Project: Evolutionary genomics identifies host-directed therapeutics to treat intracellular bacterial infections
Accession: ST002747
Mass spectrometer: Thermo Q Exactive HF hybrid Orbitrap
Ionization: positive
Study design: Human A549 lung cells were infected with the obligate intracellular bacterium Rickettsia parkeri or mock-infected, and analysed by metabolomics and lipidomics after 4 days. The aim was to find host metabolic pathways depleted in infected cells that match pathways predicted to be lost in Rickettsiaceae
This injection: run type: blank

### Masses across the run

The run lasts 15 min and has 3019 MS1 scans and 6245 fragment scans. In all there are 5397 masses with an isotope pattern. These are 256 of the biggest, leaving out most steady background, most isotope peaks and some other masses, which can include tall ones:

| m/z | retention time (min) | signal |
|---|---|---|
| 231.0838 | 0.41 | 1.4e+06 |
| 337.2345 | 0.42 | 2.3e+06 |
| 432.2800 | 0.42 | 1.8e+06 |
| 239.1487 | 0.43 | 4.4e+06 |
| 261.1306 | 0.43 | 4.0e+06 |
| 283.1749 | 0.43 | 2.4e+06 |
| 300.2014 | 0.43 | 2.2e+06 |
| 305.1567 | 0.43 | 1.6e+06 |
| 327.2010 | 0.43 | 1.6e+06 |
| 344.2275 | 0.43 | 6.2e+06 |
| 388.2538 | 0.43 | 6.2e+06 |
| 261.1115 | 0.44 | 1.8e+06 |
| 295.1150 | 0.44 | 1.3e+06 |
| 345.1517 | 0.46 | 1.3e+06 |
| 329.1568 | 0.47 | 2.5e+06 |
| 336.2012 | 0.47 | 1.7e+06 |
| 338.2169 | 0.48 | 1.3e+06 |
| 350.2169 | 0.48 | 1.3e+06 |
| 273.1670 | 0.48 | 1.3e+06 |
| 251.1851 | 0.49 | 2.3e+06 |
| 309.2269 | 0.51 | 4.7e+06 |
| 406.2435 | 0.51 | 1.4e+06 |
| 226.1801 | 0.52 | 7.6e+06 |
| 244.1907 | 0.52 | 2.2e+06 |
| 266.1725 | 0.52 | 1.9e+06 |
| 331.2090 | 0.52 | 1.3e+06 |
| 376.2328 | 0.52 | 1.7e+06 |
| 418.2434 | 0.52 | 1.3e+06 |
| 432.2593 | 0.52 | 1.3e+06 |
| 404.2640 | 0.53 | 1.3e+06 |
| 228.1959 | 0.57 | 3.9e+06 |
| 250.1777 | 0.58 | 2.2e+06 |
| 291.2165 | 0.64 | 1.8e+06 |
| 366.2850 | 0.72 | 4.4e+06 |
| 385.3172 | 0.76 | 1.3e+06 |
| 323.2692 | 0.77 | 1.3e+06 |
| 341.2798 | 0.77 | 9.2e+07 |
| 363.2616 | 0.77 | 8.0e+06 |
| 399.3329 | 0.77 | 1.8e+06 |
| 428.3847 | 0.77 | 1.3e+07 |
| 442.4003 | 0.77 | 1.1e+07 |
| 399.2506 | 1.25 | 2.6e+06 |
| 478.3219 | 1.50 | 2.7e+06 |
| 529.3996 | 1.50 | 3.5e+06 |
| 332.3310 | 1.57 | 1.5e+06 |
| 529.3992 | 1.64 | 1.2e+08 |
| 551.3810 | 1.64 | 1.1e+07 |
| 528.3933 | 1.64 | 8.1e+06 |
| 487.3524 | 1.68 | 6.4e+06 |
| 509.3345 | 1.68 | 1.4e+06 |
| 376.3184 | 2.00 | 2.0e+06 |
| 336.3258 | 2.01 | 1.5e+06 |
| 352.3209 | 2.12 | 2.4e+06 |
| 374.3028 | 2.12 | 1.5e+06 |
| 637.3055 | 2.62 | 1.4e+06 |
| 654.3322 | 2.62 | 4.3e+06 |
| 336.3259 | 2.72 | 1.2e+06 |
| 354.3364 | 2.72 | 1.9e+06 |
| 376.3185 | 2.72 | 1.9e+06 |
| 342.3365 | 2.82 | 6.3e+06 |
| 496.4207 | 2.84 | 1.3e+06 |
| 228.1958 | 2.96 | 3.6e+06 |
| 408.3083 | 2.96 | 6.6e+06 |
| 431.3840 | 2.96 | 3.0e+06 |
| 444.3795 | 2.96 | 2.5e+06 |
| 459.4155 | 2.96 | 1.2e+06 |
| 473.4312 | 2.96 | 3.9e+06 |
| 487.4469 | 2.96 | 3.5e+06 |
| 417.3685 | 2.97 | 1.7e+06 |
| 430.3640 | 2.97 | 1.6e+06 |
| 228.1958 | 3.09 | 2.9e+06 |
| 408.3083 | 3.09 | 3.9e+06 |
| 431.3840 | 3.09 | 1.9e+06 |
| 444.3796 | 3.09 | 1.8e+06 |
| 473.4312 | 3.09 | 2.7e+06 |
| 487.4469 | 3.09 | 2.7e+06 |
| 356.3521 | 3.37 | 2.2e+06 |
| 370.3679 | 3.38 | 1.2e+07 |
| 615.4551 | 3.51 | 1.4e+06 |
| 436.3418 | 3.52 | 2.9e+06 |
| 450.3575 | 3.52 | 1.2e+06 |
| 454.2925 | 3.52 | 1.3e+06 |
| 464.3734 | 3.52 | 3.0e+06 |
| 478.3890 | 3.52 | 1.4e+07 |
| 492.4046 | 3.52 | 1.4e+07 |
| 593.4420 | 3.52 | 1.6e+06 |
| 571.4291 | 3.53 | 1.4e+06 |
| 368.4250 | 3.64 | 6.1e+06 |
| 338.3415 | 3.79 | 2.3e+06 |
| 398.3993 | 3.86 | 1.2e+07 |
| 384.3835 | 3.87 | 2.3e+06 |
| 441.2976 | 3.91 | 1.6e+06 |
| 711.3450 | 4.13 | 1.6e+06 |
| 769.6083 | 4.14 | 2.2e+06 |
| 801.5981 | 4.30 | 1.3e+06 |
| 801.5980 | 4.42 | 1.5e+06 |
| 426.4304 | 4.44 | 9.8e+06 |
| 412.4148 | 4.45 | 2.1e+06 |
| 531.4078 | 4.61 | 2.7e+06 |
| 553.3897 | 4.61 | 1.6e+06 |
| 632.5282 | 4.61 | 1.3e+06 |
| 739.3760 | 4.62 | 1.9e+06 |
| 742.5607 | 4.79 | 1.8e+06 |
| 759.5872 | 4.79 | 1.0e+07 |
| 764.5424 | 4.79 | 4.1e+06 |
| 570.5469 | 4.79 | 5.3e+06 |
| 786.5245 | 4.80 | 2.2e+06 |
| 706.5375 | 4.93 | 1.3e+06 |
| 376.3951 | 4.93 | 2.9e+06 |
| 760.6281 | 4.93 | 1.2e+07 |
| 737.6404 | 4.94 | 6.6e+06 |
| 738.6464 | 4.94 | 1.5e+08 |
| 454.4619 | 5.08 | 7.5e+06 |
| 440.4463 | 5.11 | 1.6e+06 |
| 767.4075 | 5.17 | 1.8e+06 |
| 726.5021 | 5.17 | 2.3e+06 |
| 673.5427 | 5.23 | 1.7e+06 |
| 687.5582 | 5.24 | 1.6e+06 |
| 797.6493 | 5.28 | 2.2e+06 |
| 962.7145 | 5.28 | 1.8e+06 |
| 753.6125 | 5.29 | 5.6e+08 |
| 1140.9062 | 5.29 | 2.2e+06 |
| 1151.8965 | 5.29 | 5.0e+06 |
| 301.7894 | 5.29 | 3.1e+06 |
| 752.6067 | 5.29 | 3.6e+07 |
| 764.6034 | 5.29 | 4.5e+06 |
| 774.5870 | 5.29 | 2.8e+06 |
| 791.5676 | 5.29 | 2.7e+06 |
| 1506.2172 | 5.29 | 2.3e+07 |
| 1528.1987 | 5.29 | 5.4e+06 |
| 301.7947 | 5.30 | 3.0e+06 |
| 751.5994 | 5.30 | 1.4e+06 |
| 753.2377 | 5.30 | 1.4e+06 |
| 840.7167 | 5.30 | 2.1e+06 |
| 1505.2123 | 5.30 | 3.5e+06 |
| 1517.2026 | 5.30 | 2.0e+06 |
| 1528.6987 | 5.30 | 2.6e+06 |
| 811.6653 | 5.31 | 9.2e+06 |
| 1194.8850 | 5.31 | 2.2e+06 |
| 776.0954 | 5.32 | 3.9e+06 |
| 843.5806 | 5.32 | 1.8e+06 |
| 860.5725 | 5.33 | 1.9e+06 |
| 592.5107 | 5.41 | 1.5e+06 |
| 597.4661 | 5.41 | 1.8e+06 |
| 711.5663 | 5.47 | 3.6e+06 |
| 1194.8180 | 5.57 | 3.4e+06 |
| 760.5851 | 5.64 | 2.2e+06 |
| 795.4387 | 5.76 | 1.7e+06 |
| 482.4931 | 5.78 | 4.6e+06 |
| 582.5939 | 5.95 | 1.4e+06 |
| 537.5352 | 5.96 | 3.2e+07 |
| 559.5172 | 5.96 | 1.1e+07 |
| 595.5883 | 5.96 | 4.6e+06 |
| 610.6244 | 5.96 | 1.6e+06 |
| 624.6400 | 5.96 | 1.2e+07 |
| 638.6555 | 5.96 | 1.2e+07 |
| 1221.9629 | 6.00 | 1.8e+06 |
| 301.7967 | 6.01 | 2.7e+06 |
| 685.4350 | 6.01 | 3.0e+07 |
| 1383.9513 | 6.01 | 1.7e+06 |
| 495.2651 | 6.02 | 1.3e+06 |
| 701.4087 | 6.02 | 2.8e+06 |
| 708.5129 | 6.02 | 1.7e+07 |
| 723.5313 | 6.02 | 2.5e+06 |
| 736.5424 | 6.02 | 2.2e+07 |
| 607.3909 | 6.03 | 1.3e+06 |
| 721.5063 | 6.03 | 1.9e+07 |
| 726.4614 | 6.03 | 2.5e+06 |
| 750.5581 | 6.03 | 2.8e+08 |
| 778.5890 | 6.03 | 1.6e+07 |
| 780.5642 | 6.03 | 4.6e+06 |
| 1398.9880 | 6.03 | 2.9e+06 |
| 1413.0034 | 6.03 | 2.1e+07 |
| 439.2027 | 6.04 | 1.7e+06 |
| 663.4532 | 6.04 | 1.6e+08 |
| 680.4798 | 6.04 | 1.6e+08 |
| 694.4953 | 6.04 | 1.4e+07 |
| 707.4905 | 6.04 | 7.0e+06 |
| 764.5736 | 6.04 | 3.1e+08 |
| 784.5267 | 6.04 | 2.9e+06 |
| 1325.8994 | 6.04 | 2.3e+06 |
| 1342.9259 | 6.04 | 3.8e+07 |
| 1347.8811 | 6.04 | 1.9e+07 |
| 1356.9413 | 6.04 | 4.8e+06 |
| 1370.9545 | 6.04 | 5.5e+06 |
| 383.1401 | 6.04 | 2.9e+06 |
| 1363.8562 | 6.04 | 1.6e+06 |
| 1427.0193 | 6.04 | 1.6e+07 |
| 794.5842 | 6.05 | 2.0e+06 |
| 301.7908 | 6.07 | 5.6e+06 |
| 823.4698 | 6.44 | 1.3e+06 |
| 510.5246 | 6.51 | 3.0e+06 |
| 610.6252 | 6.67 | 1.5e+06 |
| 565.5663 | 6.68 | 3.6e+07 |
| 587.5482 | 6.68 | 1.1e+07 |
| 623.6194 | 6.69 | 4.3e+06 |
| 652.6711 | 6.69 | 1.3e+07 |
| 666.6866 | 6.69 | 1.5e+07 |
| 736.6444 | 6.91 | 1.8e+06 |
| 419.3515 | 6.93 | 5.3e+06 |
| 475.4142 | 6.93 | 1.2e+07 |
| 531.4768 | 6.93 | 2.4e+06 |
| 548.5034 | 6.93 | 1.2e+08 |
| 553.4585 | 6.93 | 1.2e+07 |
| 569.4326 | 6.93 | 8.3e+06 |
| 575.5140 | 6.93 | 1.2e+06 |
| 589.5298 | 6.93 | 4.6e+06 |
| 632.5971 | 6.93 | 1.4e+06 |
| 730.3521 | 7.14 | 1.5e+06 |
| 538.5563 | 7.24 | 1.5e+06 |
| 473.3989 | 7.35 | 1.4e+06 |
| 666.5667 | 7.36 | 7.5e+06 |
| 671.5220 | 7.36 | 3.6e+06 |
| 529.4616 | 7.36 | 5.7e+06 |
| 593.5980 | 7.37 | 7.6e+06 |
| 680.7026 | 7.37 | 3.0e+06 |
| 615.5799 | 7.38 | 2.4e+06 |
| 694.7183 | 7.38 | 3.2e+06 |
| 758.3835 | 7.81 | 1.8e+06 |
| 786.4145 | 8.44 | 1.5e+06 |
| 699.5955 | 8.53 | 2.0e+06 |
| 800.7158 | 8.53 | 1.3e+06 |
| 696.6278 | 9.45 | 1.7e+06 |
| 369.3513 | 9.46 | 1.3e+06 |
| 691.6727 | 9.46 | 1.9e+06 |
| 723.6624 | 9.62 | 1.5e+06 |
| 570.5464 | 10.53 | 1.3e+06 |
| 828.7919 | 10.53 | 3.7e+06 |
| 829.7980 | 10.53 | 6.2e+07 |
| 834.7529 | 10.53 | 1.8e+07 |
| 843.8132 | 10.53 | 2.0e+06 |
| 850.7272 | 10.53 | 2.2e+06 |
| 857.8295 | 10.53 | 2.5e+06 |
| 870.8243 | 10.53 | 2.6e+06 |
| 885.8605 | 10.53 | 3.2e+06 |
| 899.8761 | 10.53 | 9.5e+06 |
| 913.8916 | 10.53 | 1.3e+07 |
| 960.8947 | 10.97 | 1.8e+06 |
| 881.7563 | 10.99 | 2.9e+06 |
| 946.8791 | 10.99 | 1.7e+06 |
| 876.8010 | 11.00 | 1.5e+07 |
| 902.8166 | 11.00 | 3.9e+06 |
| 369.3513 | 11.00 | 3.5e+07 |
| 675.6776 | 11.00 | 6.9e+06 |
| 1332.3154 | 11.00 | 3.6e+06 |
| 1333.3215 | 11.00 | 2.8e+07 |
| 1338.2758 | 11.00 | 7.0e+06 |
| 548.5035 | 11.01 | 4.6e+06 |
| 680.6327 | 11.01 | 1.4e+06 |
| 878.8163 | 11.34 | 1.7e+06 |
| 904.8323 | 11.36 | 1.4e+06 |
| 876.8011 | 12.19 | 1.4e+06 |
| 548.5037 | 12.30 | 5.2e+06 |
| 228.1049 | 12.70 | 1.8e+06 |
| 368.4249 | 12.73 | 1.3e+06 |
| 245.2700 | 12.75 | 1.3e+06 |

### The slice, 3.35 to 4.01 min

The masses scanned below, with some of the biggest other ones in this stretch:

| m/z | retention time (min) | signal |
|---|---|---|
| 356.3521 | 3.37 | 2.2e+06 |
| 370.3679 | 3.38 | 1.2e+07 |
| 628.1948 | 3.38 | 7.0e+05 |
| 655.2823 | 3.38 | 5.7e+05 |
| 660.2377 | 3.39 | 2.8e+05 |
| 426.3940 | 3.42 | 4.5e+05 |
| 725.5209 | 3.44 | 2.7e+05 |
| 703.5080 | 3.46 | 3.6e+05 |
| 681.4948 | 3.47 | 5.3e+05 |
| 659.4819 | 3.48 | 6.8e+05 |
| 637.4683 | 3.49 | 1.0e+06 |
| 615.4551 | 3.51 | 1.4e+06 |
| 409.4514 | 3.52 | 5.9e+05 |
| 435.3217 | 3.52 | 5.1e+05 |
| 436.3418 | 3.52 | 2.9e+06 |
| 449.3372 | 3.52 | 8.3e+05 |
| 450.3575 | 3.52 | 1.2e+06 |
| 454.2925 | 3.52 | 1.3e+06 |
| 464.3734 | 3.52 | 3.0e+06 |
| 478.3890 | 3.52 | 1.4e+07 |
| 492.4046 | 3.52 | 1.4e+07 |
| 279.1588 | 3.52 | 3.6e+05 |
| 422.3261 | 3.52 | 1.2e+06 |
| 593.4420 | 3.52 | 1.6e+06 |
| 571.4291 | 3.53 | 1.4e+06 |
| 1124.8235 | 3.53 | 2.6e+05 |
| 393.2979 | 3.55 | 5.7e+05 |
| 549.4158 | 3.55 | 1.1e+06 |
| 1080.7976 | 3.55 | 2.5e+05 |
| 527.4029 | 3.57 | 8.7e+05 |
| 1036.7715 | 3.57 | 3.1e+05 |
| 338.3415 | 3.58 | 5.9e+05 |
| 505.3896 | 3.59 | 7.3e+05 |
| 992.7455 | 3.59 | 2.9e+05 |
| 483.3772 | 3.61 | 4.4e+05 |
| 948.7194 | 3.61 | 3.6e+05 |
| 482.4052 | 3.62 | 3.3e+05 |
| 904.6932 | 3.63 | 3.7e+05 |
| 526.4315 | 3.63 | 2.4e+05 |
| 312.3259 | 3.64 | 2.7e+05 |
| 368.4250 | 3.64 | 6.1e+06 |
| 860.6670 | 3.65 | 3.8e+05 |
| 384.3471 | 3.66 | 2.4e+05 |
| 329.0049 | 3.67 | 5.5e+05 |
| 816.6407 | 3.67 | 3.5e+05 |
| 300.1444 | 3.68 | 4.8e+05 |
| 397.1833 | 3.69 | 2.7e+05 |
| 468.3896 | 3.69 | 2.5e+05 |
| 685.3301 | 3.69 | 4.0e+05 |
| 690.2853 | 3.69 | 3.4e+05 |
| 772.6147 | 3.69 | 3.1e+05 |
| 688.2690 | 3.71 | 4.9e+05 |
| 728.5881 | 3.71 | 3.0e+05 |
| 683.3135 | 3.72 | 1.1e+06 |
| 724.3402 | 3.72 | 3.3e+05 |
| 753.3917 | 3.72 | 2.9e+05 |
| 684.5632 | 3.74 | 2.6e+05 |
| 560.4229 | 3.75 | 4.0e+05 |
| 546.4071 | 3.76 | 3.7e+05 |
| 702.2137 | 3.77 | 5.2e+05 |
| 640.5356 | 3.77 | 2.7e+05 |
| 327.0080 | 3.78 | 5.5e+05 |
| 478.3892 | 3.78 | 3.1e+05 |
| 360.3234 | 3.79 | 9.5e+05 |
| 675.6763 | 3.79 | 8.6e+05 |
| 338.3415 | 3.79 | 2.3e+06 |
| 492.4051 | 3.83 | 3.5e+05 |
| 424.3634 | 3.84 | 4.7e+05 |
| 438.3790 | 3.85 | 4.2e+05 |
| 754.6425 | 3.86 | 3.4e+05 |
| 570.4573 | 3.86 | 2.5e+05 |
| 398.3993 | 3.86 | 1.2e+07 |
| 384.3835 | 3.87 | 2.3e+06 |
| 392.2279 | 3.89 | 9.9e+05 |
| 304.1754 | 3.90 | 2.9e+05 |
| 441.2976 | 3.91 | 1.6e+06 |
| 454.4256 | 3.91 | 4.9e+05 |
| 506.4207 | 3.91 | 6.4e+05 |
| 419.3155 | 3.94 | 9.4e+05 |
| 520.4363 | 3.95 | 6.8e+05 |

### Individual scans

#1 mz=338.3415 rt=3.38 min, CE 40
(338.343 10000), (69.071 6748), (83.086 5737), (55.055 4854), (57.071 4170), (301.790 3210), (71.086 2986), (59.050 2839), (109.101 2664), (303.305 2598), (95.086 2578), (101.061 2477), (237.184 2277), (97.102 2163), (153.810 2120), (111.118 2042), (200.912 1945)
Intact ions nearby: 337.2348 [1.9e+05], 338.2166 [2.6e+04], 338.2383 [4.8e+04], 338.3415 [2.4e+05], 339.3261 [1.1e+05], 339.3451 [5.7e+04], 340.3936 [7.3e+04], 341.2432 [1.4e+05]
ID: Ion formula C22H44NO+; adduct and structure open. Estimated probability 1.00.
Peaks: 55.055 C4H7+ | 57.071 C4H9+ | 59.050 C3H7O+ | 69.071 C5H9+ | 71.086 C5H11+ | 83.086 C6H11+ | 95.086 C7H11+ | 97.102 C7H13+ | 109.101 C8H13+ | 111.118 C8H15+ | 338.343 precursor

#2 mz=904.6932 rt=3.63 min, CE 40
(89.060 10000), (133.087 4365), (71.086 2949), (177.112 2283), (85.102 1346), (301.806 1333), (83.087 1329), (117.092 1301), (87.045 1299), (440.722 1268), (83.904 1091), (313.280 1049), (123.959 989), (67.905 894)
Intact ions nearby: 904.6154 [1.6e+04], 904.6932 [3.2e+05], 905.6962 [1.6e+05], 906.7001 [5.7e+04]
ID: Ion C46H98NO15+, likely [M+NH4]+ of C46H94O15; structure open. Estimated probability 0.91.
Peaks: 71.086 C5H11+ | 83.087 C6H11+ | 85.102 C6H13+ | 87.045 C4H7O2+ | 89.060 C4H9O2+ | 117.092 C6H13O2+ | 133.087 C6H13O3+ | 177.112 C8H17O4+
Structure candidates for C46H94O15 [M+NH4]+, most likely first: CCCCCCCCCCCCCCCCCCOCCOCCOCCOCCOCCOCCOCCOCCOCCOCCOCCOCCOCCOCCO: 0.49 | other: 0.51

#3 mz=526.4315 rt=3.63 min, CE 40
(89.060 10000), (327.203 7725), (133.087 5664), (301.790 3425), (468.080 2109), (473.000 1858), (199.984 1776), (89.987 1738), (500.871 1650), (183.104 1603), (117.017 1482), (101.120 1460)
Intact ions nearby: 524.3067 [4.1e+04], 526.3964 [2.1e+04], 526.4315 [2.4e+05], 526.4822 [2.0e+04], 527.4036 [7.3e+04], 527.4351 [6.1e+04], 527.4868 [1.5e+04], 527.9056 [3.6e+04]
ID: Ion C27H60NO8+, likely [M+NH4]+ of C27H56O8; structure open. Estimated probability 0.84.
Peaks: 327.203 C14H31O8+ (loss of C13H29N)
Structure candidates for C27H56O8 [M+NH4]+, most likely first: CCCCCCCCCCCCCOCCOCCOCCOCCOCCOCCOCCO: 0.26 | CCCCCCCCCCCC(C)OCCOCCOCCOCCOCCOCCOCCO (in silico): 0.06 | other: 0.68

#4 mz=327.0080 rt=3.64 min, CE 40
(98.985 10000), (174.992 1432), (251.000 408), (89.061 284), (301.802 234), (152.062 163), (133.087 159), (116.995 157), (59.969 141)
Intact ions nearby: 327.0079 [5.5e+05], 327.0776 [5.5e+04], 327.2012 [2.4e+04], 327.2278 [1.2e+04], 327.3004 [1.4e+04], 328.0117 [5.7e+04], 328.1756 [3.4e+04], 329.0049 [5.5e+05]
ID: Ion formula probably C9H19Cl3O4P+. Estimated probability 0.88.

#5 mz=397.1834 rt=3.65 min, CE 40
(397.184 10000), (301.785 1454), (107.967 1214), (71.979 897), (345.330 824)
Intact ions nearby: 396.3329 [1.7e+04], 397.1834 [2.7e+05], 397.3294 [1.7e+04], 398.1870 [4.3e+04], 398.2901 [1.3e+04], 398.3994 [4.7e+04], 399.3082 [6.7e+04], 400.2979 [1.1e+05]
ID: Ion formula C18H30NaO8+; adduct and structure open. Another ion of the same compound would help confirm this.

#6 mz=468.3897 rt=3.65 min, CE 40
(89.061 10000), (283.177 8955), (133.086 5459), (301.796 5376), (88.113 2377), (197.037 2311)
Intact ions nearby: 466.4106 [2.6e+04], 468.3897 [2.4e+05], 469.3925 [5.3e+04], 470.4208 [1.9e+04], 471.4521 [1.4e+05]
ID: Ion formula probably C24H54NO7+. Estimated probability 0.77.
Peaks: 283.177 C12H27O7+ (loss of C12H27N)

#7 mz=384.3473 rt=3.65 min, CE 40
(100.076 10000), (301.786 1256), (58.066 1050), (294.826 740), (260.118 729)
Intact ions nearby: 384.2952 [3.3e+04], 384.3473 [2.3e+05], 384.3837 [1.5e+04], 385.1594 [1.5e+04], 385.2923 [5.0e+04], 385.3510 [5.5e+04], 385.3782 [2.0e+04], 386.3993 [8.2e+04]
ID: Ion formula C23H46NO3+; adduct and structure open. Estimated probability 0.97.
Peaks: 58.066 C3H8N+ | 100.076 C5H10NO+

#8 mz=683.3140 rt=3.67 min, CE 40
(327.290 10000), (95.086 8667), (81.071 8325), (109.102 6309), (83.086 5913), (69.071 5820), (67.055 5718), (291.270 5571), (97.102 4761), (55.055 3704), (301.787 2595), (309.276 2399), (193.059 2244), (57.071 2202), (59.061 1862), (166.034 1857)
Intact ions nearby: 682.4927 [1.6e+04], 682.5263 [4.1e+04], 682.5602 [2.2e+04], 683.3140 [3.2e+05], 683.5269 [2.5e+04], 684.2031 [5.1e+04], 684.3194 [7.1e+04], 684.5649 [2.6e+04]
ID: Fragments with one fitting formula: 109.102 C8H13+, 97.102 C7H13+, 95.086 C7H11+, 83.086 C6H11+, 81.071 C6H9+, 69.071 C5H9+, 59.061 C2H7N2+.

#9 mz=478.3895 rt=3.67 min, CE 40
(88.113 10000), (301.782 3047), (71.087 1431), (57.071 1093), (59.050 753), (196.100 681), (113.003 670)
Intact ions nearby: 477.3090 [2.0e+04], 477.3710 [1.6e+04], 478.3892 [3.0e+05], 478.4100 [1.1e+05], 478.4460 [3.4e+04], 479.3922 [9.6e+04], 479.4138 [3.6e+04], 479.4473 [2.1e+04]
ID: Ion formula probably C29H52NO4+. Estimated probability 0.84.
Peaks: 57.071 C4H9+ | 59.050 C3H7O+ | 71.087 C5H11+ | 88.113 C5H14N+

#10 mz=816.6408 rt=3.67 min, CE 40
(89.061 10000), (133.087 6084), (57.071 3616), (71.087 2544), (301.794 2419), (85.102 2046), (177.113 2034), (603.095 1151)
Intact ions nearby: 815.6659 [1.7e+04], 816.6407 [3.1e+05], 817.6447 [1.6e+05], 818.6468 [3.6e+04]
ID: Ion C42H90NO13+, likely [M+NH4]+ of C42H86O13; structure open. Estimated probability 0.94.
Peaks: 57.071 C4H9+ | 71.087 C5H11+ | 85.102 C6H13+ | 89.061 C4H9O2+ | 133.087 C6H13O3+ | 177.113 C8H17O4+
Structure candidates for C42H86O13 [M+NH4]+, most likely first: CCCCCCCCCCCCCCCCCCOCCOCCOCCOCCOCCOCCOCCOCCOCCOCCOCCOCCO: 0.49 | other: 0.51

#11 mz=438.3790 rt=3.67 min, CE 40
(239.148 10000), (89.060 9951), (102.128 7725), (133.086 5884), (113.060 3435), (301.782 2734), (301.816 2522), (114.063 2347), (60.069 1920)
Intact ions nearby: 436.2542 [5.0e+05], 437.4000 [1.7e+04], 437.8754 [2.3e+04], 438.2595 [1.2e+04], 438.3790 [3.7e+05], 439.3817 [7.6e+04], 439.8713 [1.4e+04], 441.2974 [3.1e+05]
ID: Ion formula probably C23H52NO6+. Estimated probability 0.75. Class: Organooxygen compounds.
Peaks: 113.060 C6H9O2+

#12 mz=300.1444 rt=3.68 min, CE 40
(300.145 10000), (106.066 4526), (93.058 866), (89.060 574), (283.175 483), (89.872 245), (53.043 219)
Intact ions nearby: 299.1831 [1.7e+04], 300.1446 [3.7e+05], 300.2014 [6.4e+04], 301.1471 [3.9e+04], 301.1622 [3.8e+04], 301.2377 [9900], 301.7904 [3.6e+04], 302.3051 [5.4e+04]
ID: Formula candidates: C14H22NO6+, score 0.59. Assuming C14H22NO6+: peaks explained: 106.066 C7H8N+, 89.060 C4H9O2+.

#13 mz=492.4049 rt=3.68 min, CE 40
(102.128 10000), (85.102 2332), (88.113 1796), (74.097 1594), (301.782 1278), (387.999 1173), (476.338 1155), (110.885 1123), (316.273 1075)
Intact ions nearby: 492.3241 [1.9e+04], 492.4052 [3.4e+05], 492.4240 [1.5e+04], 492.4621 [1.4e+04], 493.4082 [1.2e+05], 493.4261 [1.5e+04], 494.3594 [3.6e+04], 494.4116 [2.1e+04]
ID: Ion formula probably C30H54NO4+. Estimated probability 0.74.
Peaks: 85.102 C6H13+

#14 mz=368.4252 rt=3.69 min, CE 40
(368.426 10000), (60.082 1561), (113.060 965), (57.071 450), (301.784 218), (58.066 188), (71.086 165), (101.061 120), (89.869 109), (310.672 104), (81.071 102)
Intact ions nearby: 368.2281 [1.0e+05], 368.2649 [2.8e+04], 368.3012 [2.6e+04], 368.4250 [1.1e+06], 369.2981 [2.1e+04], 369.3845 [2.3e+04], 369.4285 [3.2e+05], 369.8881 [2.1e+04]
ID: [M]+ of C25H54N; probably docosyl(trimethyl)azanium, CCCCCCCCCCCCCCCCCCCCCC[N+](C)(C)C or a near isomer. Estimated probability 0.71.
Peaks: 57.071 C4H9+ | 58.066 C3H8N+ | 60.082 C3H10N+ | 71.086 C5H11+ | 368.426 precursor

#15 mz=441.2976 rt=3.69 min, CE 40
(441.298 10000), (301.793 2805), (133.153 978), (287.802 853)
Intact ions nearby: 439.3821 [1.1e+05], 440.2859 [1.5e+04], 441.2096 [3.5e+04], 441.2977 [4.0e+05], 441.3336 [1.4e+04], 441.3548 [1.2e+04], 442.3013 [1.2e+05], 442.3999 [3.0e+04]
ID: Ion formula C26H42NaO4+; adduct and structure open. Another ion of the same compound would help confirm this.

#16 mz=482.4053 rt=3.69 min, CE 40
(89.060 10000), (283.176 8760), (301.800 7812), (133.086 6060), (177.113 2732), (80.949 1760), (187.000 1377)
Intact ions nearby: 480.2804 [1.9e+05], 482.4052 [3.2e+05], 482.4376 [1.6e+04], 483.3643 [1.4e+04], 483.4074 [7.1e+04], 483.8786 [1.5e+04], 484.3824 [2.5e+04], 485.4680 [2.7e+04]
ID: Ion C25H56NO7+, likely [M+NH4]+ of C25H52O7; structure open. Estimated probability 0.90.
Peaks: 283.176 C12H27O7+ (loss of C13H29N)
Structure candidates for C25H52O7 [M+NH4]+, most likely first: CCCCCCCCCCCCCOCCOCCOCCOCCOCCOCCO: 0.28 | CCCCCCCCCCCC(C)OCCOCCOCCOCCOCCOCCO (in silico): 0.06 | other: 0.66

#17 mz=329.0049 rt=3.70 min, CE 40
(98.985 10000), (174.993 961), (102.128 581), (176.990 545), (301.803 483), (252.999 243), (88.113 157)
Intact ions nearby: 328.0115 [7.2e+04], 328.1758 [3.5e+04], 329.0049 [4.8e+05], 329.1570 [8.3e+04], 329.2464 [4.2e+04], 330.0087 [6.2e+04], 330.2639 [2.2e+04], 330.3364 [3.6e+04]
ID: Ion formula probably C9H19Cl3O4P+. The selected precursor is its M+2 isotope peak.

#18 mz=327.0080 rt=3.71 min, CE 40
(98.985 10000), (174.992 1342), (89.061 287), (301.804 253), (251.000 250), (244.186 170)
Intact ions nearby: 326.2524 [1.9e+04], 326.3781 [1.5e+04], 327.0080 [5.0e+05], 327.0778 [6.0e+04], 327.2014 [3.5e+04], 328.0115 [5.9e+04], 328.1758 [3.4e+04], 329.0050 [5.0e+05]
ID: Ion formula probably C9H19Cl3O4P+.

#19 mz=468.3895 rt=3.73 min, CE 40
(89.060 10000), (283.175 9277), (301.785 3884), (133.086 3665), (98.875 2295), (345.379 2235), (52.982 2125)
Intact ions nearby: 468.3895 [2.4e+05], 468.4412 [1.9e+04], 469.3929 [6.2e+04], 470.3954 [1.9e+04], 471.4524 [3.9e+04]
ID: Ion formula probably C24H54NO7+. The call may need more than this one scan.

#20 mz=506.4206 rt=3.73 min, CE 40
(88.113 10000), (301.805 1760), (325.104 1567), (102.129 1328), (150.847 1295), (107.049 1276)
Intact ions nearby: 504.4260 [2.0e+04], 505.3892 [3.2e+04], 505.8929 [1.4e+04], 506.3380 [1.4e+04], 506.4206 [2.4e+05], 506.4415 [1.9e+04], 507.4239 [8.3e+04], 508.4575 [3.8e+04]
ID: Formula candidates: C31H56NO4+, score 0.70. Top candidate: [M+H]+ of C31H55NO4. Assuming C31H56NO4+: assigned product ions: 107.049 C7H7O+, 102.129 C6H16N+, 88.113 C5H14N+.

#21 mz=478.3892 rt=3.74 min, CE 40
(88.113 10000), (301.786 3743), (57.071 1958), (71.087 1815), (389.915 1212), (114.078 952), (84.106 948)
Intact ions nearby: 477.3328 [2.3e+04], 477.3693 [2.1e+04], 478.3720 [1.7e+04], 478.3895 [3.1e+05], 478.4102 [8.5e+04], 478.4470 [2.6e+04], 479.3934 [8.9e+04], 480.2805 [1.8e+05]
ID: Ion formula probably C29H52NO4+. Estimated probability 0.84.
Peaks: 57.071 C4H9+ | 71.087 C5H11+ | 88.113 C5H14N+

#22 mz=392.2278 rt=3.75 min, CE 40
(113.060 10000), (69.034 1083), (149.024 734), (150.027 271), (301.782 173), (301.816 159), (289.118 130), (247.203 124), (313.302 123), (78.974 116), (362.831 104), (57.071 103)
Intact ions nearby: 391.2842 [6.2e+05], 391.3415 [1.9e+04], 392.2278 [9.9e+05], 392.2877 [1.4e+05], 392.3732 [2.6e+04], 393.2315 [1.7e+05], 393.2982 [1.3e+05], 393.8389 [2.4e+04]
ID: Tentatively C=C(C)C(=O)OCCOCCOCCOCCOCCOC(=O)C(=C)C (C18H30O8, [M+NH4]+). Estimated probability 0.68.
Peaks: 69.034 C4H5O+ | 113.060 C6H9O2+ | 149.024 C8H5O3+
Structure candidates for C18H30O8 [M+NH4]+, most likely first: C=C(C)C(=O)OCCOCCOCCOCCOCCOC(=O)C(=C)C: 0.68 | other: 0.32

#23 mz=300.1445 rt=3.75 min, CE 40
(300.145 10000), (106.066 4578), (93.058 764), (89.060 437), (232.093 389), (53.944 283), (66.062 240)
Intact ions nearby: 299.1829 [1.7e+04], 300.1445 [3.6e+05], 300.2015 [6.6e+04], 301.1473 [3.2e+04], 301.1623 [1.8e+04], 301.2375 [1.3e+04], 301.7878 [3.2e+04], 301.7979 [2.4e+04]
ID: Fragments with one fitting formula: 106.066 C7H8N+, 89.060 C4H9O2+. Formula candidates: C14H22NO6+, score 0.37.

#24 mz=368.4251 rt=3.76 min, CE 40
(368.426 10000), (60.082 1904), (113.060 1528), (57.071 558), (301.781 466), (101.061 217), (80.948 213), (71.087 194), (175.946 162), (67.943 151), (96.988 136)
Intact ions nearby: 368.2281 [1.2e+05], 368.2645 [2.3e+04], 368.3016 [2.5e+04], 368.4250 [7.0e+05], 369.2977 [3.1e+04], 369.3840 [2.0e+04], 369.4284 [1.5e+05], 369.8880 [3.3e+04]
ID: [M]+ of C25H54N; a weak lead is docosyl(trimethyl)azanium, CCCCCCCCCCCCCCCCCCCCCC[N+](C)(C)C or something close to it. Estimated probability 0.70. Class: Organonitrogen compounds.
Peaks: 57.071 C4H9+ | 60.082 C3H10N+ | 71.087 C5H11+ | 368.426 precursor

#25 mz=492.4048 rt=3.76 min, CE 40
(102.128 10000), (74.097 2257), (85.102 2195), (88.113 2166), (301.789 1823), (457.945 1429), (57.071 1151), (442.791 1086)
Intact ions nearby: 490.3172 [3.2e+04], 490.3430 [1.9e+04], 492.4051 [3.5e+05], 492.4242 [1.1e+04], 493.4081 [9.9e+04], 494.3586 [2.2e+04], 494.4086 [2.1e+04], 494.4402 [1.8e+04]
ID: Ion formula probably C30H54NO4+. Estimated probability 0.74.
Peaks: 57.071 C4H9+ | 85.102 C6H13+

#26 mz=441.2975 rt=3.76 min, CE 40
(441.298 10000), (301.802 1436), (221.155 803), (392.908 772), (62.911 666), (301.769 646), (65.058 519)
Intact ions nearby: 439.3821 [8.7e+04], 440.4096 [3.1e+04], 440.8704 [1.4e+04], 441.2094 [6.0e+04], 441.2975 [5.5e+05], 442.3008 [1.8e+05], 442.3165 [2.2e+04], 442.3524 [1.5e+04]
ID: Ion formula C26H42NaO4+; adduct and structure open. Another ion of the same compound would help confirm this.

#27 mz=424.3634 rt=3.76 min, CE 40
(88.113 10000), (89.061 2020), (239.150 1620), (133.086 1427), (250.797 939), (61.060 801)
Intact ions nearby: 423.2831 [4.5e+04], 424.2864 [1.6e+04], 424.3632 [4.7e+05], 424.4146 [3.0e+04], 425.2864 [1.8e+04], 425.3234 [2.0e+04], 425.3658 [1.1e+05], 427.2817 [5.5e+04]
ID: Ion formula probably C22H50NO6+. Estimated probability 0.89. Class: Organooxygen compounds.
Peaks: 239.150 C10H23O6+ (loss of C12H27N)

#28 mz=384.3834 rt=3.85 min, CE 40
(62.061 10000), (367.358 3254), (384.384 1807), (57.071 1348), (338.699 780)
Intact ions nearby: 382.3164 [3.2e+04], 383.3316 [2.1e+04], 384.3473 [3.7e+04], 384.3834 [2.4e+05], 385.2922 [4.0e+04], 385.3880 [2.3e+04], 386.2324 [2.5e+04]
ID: Ion formula C24H50NO2+; adduct and structure open. Estimated probability 0.99.
Peaks: 57.071 C4H9+ | 62.061 C2H8NO+ | 384.384 precursor
Structure candidates for C24H49NO2 [M+H]+, most likely first: NAE 22:0, CCCCCCCCCCCCCCCCCCCCCC(=O)NCCO: 0.16 | other: 0.84

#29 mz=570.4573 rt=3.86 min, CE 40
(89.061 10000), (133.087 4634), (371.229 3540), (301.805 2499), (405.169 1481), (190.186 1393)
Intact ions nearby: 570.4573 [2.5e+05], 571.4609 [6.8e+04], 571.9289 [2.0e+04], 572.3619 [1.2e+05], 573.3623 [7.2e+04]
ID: Ion C29H64NO9+, likely [M+NH4]+ of C29H60O9; structure open. Estimated probability 0.92. Class: Organooxygen compounds.
Peaks: 89.061 C4H9O2+ | 133.087 C6H13O3+ | 371.229 C16H35O9+ (loss of C13H29N)
Structure candidates for C29H60O9 [M+NH4]+, most likely first: CCCCCCCCCCCC(C)OCCOCCOCCOCCOCCOCCOCCOCCO: 0.26 | CCCCCCCCCCCCCOCCOCCOCCOCCOCCOCCOCCOCCO: 0.14 | CCCCCCCCCCC(CC)OCCOCCOCCOCCOCCOCCOCCOCCO (in silico): 0.04 | CCCCCCC(CCCCCC)OCCOCCOCCOCCOCCOCCOCCOCCO (in silico): 0.03 | other: 0.53

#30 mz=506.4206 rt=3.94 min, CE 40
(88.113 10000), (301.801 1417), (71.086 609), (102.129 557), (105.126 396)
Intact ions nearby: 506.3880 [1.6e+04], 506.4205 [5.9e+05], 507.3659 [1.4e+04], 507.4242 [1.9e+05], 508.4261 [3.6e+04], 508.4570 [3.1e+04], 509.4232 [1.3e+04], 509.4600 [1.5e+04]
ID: Formula candidates: C31H56NO4+, score 0.85. Assuming C31H56NO4+: peaks explained: 102.129 C6H16N+, 88.113 C5H14N+, 71.086 C5H11+.

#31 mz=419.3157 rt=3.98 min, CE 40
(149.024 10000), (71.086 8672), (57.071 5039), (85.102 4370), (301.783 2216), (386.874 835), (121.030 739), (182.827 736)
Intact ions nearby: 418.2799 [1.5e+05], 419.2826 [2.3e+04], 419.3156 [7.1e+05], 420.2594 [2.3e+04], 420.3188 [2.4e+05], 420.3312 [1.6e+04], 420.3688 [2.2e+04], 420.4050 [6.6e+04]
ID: Diisononyl phthalate, C26H42O4, [M+H]+, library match (level 2). SMILES CC(C)CCCCCCOC(=O)c1ccccc1C(=O)OCCCCCCC(C)C Regioisomers cannot be ruled out by MS2.
Peaks: 57.071 C4H9+ | 71.086 C5H11+ | 85.102 C6H13+ | 121.030 C7H5O2+ | 149.024 C8H5O3+

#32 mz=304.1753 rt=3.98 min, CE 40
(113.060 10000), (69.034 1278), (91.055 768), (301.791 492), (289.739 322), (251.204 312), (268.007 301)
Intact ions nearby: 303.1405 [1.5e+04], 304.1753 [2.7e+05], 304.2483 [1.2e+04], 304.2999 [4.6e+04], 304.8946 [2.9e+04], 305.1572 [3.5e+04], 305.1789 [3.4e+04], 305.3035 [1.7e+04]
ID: Likely C=C(C)C(=O)OCCOCCOCCOC(=O)C(=C)C (C14H22O6, [M+NH4]+). Estimated probability 0.75. Class: Carboxylic acids and derivatives.
Peaks: 69.034 C4H5O+ (piece *C(=O)C(=C)C) | 91.055 C7H7+ | 113.060 C6H9O2+ (piece *CCOC(=O)C(=C)C)
Structure candidates for C14H22O6 [M+NH4]+, most likely first: C=C(C)C(=O)OCCOCCOCCOC(=O)C(=C)C: 0.75 | other: 0.25

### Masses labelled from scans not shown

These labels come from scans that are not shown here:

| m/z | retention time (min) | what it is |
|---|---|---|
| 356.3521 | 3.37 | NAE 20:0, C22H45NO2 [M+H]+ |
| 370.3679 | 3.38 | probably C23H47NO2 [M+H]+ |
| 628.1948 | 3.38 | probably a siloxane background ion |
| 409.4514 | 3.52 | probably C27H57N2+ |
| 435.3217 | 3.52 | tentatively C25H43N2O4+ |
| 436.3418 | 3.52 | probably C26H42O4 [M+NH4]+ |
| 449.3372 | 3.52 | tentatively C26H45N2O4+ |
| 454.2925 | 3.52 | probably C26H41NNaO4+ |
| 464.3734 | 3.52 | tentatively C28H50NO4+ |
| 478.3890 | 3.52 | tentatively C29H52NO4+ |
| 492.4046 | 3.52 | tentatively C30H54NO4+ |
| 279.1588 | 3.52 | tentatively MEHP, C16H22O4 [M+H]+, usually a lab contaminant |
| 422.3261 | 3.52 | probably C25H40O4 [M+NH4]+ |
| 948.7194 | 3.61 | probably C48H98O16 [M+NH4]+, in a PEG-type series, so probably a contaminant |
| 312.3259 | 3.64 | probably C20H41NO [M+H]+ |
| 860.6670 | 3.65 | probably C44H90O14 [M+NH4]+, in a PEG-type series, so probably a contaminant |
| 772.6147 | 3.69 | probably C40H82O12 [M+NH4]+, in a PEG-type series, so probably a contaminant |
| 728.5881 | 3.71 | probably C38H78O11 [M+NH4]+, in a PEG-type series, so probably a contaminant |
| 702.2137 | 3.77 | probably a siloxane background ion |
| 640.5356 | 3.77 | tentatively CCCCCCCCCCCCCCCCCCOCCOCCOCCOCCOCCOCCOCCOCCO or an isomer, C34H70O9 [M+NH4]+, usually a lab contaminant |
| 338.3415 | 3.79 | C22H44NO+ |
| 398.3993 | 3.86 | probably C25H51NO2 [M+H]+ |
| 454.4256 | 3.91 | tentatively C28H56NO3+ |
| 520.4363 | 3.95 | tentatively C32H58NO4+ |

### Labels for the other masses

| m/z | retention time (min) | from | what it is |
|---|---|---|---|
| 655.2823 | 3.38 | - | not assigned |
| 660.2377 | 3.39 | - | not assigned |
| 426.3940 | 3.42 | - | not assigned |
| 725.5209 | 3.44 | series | probably an ethoxylated polymer, in a series 44.026 Da apart in neutral mass |
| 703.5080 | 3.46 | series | probably an ethoxylated polymer, in a series 44.026 Da apart in neutral mass |
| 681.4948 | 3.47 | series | probably an ethoxylated polymer, in a series 44.026 Da apart in neutral mass |
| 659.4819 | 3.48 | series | probably an ethoxylated polymer, in a series 44.026 Da apart in neutral mass |
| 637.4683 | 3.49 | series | probably an ethoxylated polymer, in a series 44.026 Da apart in neutral mass |
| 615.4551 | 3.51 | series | probably an ethoxylated polymer, in a series 44.026 Da apart in neutral mass |
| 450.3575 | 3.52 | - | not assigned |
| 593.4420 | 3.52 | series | probably an ethoxylated polymer, in a series 44.026 Da apart in neutral mass |
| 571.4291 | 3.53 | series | probably an ethoxylated polymer, in a series 44.026 Da apart in neutral mass |
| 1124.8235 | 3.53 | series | probably an ethoxylated polymer, in a series 44.026 Da apart in neutral mass |
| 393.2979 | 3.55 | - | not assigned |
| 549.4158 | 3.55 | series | probably an ethoxylated polymer, in a series 44.026 Da apart in neutral mass |
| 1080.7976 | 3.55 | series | probably an ethoxylated polymer, in a series 44.026 Da apart in neutral mass |
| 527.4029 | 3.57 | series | probably an ethoxylated polymer, in a series 44.026 Da apart in neutral mass |
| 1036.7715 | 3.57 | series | probably an ethoxylated polymer, in a series 44.026 Da apart in neutral mass |
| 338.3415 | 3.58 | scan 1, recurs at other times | C22H44NO+ (perhaps background, or a peak's tail) |
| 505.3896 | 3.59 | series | probably an ethoxylated polymer, in a series 44.026 Da apart in neutral mass |
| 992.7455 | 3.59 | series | probably an ethoxylated polymer, in a series 44.026 Da apart in neutral mass |
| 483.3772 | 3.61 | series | probably an ethoxylated polymer, in a series 44.026 Da apart in neutral mass |
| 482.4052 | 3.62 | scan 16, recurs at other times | probably C25H52O7 [M+NH4]+ (perhaps background, or a peak's tail) |
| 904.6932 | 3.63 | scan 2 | probably C46H94O15 [M+NH4]+, in a PEG-type series, so probably a contaminant |
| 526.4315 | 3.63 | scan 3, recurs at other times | probably C27H56O8 [M+NH4]+ (perhaps background, or a peak's tail) |
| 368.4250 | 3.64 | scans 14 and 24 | likely docosyl(trimethyl)azanium or an isomer, C25H54N [M]+, usually a lab contaminant |
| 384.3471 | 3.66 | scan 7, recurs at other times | C23H46NO3+ (perhaps background, or a peak's tail) |
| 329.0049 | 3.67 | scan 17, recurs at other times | perhaps an isotope peak of C9H19Cl3O4P+ (perhaps background, or a peak's tail) |
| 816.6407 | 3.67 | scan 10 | probably C42H86O13 [M+NH4]+, in a PEG-type series, so probably a contaminant |
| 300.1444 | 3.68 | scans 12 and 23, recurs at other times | not assigned (perhaps background, or a peak's tail) |
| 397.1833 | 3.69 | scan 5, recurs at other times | probably C18H30NaO8+ (perhaps background, or a peak's tail) |
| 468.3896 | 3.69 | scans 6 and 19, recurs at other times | tentatively C24H54NO7+ (perhaps background, or a peak's tail) |
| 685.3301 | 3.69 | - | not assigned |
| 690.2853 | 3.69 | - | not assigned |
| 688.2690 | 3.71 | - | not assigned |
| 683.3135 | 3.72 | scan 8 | not assigned |
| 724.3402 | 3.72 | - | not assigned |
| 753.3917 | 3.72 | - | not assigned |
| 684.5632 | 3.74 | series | probably an ethoxylated polymer, in a series 44.026 Da apart in neutral mass |
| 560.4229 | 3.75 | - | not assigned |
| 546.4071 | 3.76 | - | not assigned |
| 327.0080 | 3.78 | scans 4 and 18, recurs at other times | tentatively C9H19Cl3O4P+ (perhaps background, or a peak's tail) |
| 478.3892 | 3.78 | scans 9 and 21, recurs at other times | tentatively C29H52NO4+ (perhaps background, or a peak's tail) |
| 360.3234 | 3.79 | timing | probably [M+Na]+ of the molecule that gives 338.3415 (C22H43NO) |
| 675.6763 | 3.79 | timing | probably [2M+H]+ of the molecule that gives 338.3415 (C22H43NO) |
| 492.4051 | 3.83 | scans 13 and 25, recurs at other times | tentatively C30H54NO4+ (perhaps background, or a peak's tail) |
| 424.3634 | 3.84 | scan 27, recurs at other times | tentatively C22H50NO6+ (perhaps background, or a peak's tail) |
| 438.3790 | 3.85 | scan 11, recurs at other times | tentatively C23H52NO6+ (perhaps background, or a peak's tail) |
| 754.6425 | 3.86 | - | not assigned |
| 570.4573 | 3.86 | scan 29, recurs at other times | probably C29H60O9 [M+NH4]+ (perhaps background, or a peak's tail) |
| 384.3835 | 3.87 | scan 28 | C24H50NO2+ |
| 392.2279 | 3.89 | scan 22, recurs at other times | tentatively C=C(C)C(=O)OCCOCCOCCOCCOCCOC(=O)C(=C)C, C18H30O8 [M+NH4]+, usually a lab contaminant (perhaps background, or a peak's tail) |
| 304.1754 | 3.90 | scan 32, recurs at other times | likely C=C(C)C(=O)OCCOCCOCCOC(=O)C(=C)C, C14H22O6 [M+NH4]+, usually a lab contaminant (perhaps background, or a peak's tail) |
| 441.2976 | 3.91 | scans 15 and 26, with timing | probably [M+Na]+ of the molecule that gives 419.3155 (putatively Diisononyl phthalate or an isomer), usually a lab contaminant |
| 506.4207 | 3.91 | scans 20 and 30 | not assigned |
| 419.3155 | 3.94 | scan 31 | putatively Diisononyl phthalate or an isomer, C26H42O4 [M+H]+, usually a lab contaminant |

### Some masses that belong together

- At 3.79 min, 3 masses probably come from one molecule, C22H43NO: 338.3415 [M+H]+, 360.3234 [M+Na]+ and 675.6763 [2M+H]+.
- At 3.94 min, 2 masses probably come from one molecule, putatively Diisononyl phthalate or an isomer (C26H42O4), usually a lab contaminant: 419.3155 [M+H]+ and 441.2976 [M+Na]+.